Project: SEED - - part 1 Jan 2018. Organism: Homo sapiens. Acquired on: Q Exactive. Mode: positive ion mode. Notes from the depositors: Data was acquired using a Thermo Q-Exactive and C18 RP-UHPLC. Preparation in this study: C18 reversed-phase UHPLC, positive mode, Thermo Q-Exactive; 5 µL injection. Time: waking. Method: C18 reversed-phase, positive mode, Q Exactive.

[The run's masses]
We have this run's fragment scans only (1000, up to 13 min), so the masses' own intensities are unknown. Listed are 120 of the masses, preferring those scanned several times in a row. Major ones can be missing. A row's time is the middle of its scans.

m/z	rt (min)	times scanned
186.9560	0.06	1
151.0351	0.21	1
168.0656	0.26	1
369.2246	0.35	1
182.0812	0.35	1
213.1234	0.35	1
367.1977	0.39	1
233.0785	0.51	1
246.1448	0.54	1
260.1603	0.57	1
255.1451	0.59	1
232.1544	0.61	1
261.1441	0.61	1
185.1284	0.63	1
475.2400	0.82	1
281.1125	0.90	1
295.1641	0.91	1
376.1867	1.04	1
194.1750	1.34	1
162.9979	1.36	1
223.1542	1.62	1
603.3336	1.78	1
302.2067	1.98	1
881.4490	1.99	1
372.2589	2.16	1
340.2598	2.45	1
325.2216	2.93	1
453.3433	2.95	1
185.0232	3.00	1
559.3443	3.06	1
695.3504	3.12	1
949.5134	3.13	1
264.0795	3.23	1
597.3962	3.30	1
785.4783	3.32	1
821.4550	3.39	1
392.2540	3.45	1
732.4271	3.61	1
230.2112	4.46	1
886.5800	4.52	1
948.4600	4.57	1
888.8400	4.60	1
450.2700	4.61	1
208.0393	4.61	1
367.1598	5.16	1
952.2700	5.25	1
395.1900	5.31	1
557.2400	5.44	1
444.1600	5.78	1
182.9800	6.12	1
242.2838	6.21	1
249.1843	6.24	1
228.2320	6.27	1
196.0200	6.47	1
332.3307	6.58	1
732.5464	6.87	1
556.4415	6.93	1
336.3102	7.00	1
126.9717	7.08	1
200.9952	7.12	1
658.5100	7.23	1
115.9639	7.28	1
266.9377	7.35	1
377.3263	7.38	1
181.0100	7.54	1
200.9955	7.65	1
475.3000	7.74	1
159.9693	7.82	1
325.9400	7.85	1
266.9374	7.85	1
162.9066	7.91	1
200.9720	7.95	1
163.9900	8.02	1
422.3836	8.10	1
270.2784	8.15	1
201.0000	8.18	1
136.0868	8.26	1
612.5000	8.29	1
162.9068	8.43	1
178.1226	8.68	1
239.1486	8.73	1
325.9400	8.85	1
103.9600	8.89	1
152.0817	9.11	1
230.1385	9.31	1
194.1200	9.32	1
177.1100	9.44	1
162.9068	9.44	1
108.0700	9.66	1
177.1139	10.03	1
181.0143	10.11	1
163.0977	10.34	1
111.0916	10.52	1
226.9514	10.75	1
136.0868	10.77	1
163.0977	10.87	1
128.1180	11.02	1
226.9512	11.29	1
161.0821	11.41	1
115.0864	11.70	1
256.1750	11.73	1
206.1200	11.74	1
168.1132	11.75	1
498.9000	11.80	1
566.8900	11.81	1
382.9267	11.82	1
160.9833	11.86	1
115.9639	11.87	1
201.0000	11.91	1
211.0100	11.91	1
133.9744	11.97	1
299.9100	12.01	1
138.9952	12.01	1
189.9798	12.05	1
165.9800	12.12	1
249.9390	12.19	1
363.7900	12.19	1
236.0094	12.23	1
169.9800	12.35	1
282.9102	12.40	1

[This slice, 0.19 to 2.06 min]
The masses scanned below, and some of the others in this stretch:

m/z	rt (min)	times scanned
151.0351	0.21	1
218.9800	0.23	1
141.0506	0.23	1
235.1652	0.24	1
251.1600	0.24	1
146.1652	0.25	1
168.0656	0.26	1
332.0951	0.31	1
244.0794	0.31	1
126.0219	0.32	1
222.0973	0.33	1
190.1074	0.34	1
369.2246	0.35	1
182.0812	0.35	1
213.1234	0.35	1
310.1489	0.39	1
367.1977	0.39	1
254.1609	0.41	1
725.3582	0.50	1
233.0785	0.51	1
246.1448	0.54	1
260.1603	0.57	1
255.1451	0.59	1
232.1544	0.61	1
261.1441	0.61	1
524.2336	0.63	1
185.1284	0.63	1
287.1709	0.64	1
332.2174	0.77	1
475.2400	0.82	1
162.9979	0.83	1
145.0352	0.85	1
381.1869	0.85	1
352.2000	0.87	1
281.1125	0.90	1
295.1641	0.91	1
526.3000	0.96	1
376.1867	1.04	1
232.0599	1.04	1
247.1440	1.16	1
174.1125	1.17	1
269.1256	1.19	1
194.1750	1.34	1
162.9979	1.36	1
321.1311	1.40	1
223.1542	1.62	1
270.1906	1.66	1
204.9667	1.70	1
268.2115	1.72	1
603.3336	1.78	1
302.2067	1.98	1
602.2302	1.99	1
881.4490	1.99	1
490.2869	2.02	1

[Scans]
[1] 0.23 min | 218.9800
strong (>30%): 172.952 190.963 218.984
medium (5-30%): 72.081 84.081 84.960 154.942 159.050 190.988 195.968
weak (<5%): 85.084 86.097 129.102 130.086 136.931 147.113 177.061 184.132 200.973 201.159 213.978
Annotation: Reads as iron adduct ion (FeC3H10NO5Na+). Confidence 0.63.

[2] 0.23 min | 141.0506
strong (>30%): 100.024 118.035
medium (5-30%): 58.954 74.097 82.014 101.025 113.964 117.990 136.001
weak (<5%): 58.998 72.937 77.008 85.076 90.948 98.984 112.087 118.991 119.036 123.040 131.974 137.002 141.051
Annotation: Reads as magnesium adduct ion (MgC4H9N2O2+). Confidence 0.52.

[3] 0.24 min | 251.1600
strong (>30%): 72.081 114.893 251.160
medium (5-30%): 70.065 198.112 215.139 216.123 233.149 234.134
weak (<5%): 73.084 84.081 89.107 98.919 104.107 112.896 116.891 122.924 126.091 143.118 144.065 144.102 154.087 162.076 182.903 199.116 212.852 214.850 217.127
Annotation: Ion C10H23N2O5+, likely [M+H]+ of C10H22N2O5; structure open. Confidence 0.98. Class: Organooxygen compounds.
Annotated peaks: 251.160 = C10H23N2O5+ precursor; 234.134 = C10H20NO5+; 233.149 = C10H21N2O4+; 216.123 = C10H18NO4+; 215.139 = C10H19N2O3+; 198.112 = C10H16NO3+; 84.081 = C5H10N+; 72.081 = C4H10N+; 70.065 = C4H8N+
Ranked candidates for C10H22N2O5 [M+H]+: NCCCCNCC(=O)C(O)C(O)C(O)CO (in silico), p=0.08; NCCCCNCC1(O)OCC(O)C(O)C1O (in silico), p=0.05; NCCCCNCC1(O)OC(CO)C(O)C1O (in silico), p=0.04; other, p=0.83

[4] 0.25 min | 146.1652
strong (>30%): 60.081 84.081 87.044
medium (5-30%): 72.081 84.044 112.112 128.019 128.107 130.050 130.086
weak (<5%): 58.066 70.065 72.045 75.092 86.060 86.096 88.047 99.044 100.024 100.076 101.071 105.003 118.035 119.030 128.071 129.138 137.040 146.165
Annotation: The ion is C7H20N3+. Some main peaks are unassigned, so the spectrum may be mixed.

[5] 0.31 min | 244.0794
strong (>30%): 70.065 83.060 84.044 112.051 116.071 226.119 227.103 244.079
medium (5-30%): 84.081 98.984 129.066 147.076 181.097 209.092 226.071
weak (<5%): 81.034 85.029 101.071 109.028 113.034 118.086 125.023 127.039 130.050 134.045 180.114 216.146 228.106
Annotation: Ion formula probably C8H15NNaO6+.

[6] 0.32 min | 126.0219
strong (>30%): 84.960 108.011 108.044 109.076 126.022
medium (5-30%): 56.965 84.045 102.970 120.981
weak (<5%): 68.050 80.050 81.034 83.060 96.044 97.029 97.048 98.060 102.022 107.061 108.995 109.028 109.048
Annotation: Best structure, with high confidence: Taurine, NCCS(=O)(=O)O (C2H7NO3S, [M+H]+). Some main peaks are unassigned, so the spectrum may be mixed.

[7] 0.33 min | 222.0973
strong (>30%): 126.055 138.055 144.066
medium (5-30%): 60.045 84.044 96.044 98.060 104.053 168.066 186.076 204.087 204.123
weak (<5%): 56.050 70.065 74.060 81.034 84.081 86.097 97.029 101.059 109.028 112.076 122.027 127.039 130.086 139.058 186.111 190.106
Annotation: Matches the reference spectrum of N-acetylglucosamine. Formula C8H15NO6, ion [M+H]+, structure CC(=O)NC1C(O)OC(CO)C(O)C1O. Alternative with the same formula: N-Acetyl-D-Mannosamine (CC(=O)NC(C=O)C(O)C(O)C(O)CO). (Organooxygen compounds).
Annotated peaks: 204.087 = C8H14NO5+; 186.076 = C8H12NO4+; 168.066 = C8H10NO3+; 144.066 = C6H10NO3+; 138.055 = C7H8NO2+; 127.039 = C6H7O3+; 126.055 = C6H8NO2+; 109.028 = C6H5O2+; 98.060 = C5H8NO+; 97.029 = C5H5O2+; 96.044 = C5H6NO+; 84.044 = C4H6NO+; 81.034 = C5H5O+; 60.045 = C2H6NO+

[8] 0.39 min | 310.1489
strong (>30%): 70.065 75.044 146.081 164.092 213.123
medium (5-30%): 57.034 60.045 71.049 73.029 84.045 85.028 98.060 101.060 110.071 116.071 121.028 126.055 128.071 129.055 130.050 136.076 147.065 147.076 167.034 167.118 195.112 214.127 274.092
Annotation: Ion C12H24NO8+, likely [M+H]+ of C12H23NO8; structure open. Confidence 0.75.
Annotated peaks: 167.034 = C8H7O4+; 164.092 = C6H14NO4+; 147.065 = C6H11O4+; 146.081 = C6H12NO3+; 136.076 = C8H10NO+; 130.050 = C5H8NO3+; 129.055 = C6H9O3+; 128.071 = C6H10NO2+; 126.055 = C6H8NO2+; 121.028 = C7H5O2+; 116.071 = C5H10NO2+; 101.060 = C5H9O2+; 98.060 = C5H8NO+; 85.028 = C4H5O2+; 84.045 = C4H6NO+; 75.044 = C3H7O2+; 73.029 = C3H5O2+; 71.049 = C4H7O+; 70.065 = C4H8N+; 60.045 = C2H6NO+; 57.034 = C3H5O+

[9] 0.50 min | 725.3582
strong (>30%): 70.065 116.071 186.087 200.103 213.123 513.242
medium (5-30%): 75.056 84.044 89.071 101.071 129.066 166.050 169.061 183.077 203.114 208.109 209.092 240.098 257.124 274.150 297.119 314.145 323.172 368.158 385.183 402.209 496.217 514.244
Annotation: Small ions: 169.061 C7H9N2O3+, 129.066 C5H9N2O2+, 116.071 C5H10NO2+, 101.071 C4H9N2O+, 89.071 C3H9N2O+, 84.044 C4H6NO+, 75.056 C2H7N2O+, 70.065 C4H8N+. Often a marker: 70.065 (proline immonium); isomers are possible. No confident formula. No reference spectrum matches.

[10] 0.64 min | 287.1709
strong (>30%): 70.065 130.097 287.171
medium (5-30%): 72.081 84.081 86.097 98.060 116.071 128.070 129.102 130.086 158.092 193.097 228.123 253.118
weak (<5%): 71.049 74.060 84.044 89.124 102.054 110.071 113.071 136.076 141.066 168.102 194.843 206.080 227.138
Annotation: Ion formula probably C12H23N4O4+. Confidence 0.53.
Annotated peaks: 287.171 = C12H23N4O4+ precursor; 228.123 = C11H18NO4+; 227.138 = C11H19N2O3+; 193.097 = C10H13N2O2+; 168.102 = C9H14NO2+; 158.092 = C6H12N3O2+; 141.066 = C6H9N2O2+; 136.076 = C8H10NO+; 130.097 = C5H12N3O+; 130.086 = C6H12NO2+; 129.102 = C6H13N2O+; 128.070 = C6H10NO2+; 116.071 = C5H10NO2+; 113.071 = C5H9N2O+; 110.071 = C5H8N3+; 98.060 = C5H8NO+; 86.097 = C5H12N+; 84.081 = C5H10N+; 84.044 = C4H6NO+; 74.060 = C3H8NO+; 72.081 = C4H10N+; 71.049 = C4H7O+; 70.065 = C4H8N+

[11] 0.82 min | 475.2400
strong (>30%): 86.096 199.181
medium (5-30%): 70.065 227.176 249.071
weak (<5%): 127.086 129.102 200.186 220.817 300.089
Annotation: Ion formula probably C20H35N4O9+. Confidence 0.72. Class: Polypeptides.
Annotated peaks: 249.071 = C8H13N2O7+; 227.176 = C12H23N2O2+; 199.181 = C11H23N2O+; 86.096 = C5H12N+; 70.065 = C4H8N+

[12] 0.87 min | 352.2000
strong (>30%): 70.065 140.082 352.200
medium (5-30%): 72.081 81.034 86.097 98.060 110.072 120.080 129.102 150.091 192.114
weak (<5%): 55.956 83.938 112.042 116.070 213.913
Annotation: Small ions: 120.080 C8H10N+, 86.097 C5H12N+, 81.034 C5H5O+, 72.081 C4H10N+, 70.065 C4H8N+. Often a marker: 70.065 (proline immonium); isomers are possible. Ranked ion formulas (unconfirmed): C21H26N3O2+, score 0.09. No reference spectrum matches.

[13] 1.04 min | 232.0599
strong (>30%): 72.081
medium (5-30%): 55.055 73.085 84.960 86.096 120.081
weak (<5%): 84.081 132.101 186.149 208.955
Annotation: Small ions: 120.081 C8H10N+, 72.081 C4H10N+, 55.055 C4H7+. Ranked ion formulas (unconfirmed): C12H10NO4+, score 0.78. Top candidate: [M+H]+ of C12H9NO4. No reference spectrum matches.

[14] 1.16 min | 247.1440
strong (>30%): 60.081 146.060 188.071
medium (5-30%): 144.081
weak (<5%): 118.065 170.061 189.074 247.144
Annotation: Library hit: Hypaphorine; C14H18N2O2; [M+H]+; C[N+](C)(C)C(Cc1c[nH]c2ccccc12)C(=O)[O-]. Stereochemistry is not determined. Class: Organic acids and derivatives > Carboxylic acids and derivatives.
Annotated peaks: 247.144 = C14H19N2O2+ precursor; 188.071 = C11H10NO2+; 170.061 = C11H8NO+; 146.060 = C9H8NO+; 144.081 = C10H10N+; 118.065 = C8H8N+ (*c1c[nH]c2ccccc12); 60.081 = C3H10N+ protonated trimethylamine

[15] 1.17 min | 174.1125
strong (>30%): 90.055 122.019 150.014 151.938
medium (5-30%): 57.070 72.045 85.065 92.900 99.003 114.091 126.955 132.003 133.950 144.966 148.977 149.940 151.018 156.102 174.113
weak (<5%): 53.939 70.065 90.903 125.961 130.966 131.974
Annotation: Ion C8H16NO3+, likely [M+H]+ of C8H15NO3; structure open. Some main peaks are unassigned, so the spectrum may be mixed.

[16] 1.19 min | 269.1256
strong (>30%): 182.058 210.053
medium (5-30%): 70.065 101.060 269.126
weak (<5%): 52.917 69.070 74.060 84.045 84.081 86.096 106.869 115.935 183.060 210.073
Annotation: Appears at about the same time as scan 14, and together they fit one molecule, C14H18N2O2, as [M+H]+ there and [M+Na]+ here. From this scan alone: Ion formula probably C11H22KN2O3+. Another ion of the same compound would help confirm this. Confidence 0.59.
Annotated peaks: 269.126 = C11H22KN2O3+ precursor; 210.053 = C8H13KNO3+; 182.058 = C7H13KNO2+; 101.060 = C5H9O2+; 84.045 = C4H6NO+; 70.065 = C4H8N+

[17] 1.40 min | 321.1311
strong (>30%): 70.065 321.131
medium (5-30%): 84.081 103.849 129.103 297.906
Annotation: Small ions: 129.103 C6H13N2O+, 84.081 C5H10N+, 70.065 C4H8N+. Often a marker: 84.081 (lysine or pipecolate immonium), 70.065 (proline immonium); isomers are possible. No confident formula. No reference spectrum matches.

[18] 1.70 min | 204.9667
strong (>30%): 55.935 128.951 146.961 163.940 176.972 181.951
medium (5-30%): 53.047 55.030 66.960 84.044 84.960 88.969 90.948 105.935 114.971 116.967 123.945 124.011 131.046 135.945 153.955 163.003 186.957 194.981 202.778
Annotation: Likely inorganic or metal-containing ion. Confidence 0.80.

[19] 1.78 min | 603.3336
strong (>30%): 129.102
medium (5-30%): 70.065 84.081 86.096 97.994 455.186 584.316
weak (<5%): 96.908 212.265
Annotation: Ion formula probably C30H45N6O7+. What was isolated is the M+2 isotope of that ion. Confidence 0.69.

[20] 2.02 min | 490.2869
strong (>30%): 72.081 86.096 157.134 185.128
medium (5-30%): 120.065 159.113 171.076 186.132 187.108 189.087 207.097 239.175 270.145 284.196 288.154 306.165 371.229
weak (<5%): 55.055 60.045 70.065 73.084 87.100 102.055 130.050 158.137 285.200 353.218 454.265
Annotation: Small ions: 171.076 C7H11N2O3+, 120.065 C4H10NO3+, 86.096 C5H12N+, 72.081 C4H10N+. Often a marker: 86.096 (leucine or isoleucine immonium); isomers are possible. Ranked ion formulas (unconfirmed): C21H40N5O8+, score 0.11. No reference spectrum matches.

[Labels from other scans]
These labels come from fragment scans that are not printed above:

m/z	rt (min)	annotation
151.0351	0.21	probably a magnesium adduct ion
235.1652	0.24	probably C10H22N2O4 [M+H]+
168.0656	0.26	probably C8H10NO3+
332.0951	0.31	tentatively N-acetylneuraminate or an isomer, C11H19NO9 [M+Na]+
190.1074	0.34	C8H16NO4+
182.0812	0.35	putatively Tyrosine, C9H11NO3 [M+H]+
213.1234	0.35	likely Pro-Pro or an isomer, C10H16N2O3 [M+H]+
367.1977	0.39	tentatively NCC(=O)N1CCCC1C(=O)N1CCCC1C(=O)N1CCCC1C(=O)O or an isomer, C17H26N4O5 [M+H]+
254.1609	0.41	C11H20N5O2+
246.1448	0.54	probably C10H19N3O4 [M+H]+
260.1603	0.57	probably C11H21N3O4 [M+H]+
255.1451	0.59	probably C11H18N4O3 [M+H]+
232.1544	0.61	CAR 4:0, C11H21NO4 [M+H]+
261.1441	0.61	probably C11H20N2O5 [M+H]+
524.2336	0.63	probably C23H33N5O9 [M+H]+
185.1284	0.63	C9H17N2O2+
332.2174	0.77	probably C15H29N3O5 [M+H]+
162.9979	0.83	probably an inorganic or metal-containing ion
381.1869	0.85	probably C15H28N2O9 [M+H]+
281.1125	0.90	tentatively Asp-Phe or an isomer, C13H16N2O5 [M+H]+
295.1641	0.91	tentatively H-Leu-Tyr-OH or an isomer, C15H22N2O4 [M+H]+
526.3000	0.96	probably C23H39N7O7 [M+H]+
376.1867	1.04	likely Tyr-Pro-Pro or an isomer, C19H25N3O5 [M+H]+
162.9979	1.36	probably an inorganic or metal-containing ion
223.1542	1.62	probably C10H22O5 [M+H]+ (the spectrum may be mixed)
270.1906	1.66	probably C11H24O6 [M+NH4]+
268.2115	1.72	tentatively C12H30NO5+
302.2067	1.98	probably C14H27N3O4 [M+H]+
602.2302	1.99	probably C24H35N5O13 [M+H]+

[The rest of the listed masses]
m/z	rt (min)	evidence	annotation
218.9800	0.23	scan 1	probably an iron adduct ion
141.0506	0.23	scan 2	probably a magnesium adduct ion
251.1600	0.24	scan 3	probably C10H22N2O5 [M+H]+
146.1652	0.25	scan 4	probably C7H20N3+ (the spectrum may be mixed)
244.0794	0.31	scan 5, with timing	probably [M+Na]+ of the molecule that gives 222.0973 (putatively N-acetylglucosamine or an isomer)
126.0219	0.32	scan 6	likely Taurine, C2H7NO3S [M+H]+ (the spectrum may be mixed)
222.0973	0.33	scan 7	putatively N-acetylglucosamine or an isomer, C8H15NO6 [M+H]+
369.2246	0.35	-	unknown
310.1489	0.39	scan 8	probably C12H23NO8 [M+H]+
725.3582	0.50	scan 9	unknown
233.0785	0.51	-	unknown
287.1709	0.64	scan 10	tentatively C12H23N4O4+
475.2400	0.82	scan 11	tentatively C20H35N4O9+
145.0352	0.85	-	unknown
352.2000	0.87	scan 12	unknown
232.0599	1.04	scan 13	unknown
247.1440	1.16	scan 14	putatively Hypaphorine, C14H18N2O2 [M+H]+
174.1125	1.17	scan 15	probably C8H15NO3 [M+H]+ (the spectrum may be mixed)
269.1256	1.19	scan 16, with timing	tentatively C11H22KN2O3+, though it may just be [M+Na]+ of the molecule that gives 247.1440 (putatively Hypaphorine)
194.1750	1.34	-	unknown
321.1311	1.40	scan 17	unknown
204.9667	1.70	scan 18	probably an inorganic or metal-containing ion
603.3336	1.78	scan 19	perhaps an isotope peak of C30H45N6O7+
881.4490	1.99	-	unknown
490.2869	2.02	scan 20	unknown

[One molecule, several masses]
- At 0.33 min, 2 masses probably come from one molecule, putatively N-acetylglucosamine or an isomer (C8H15NO6): 222.0973 [M+H]+ and 244.0794 [M+Na]+.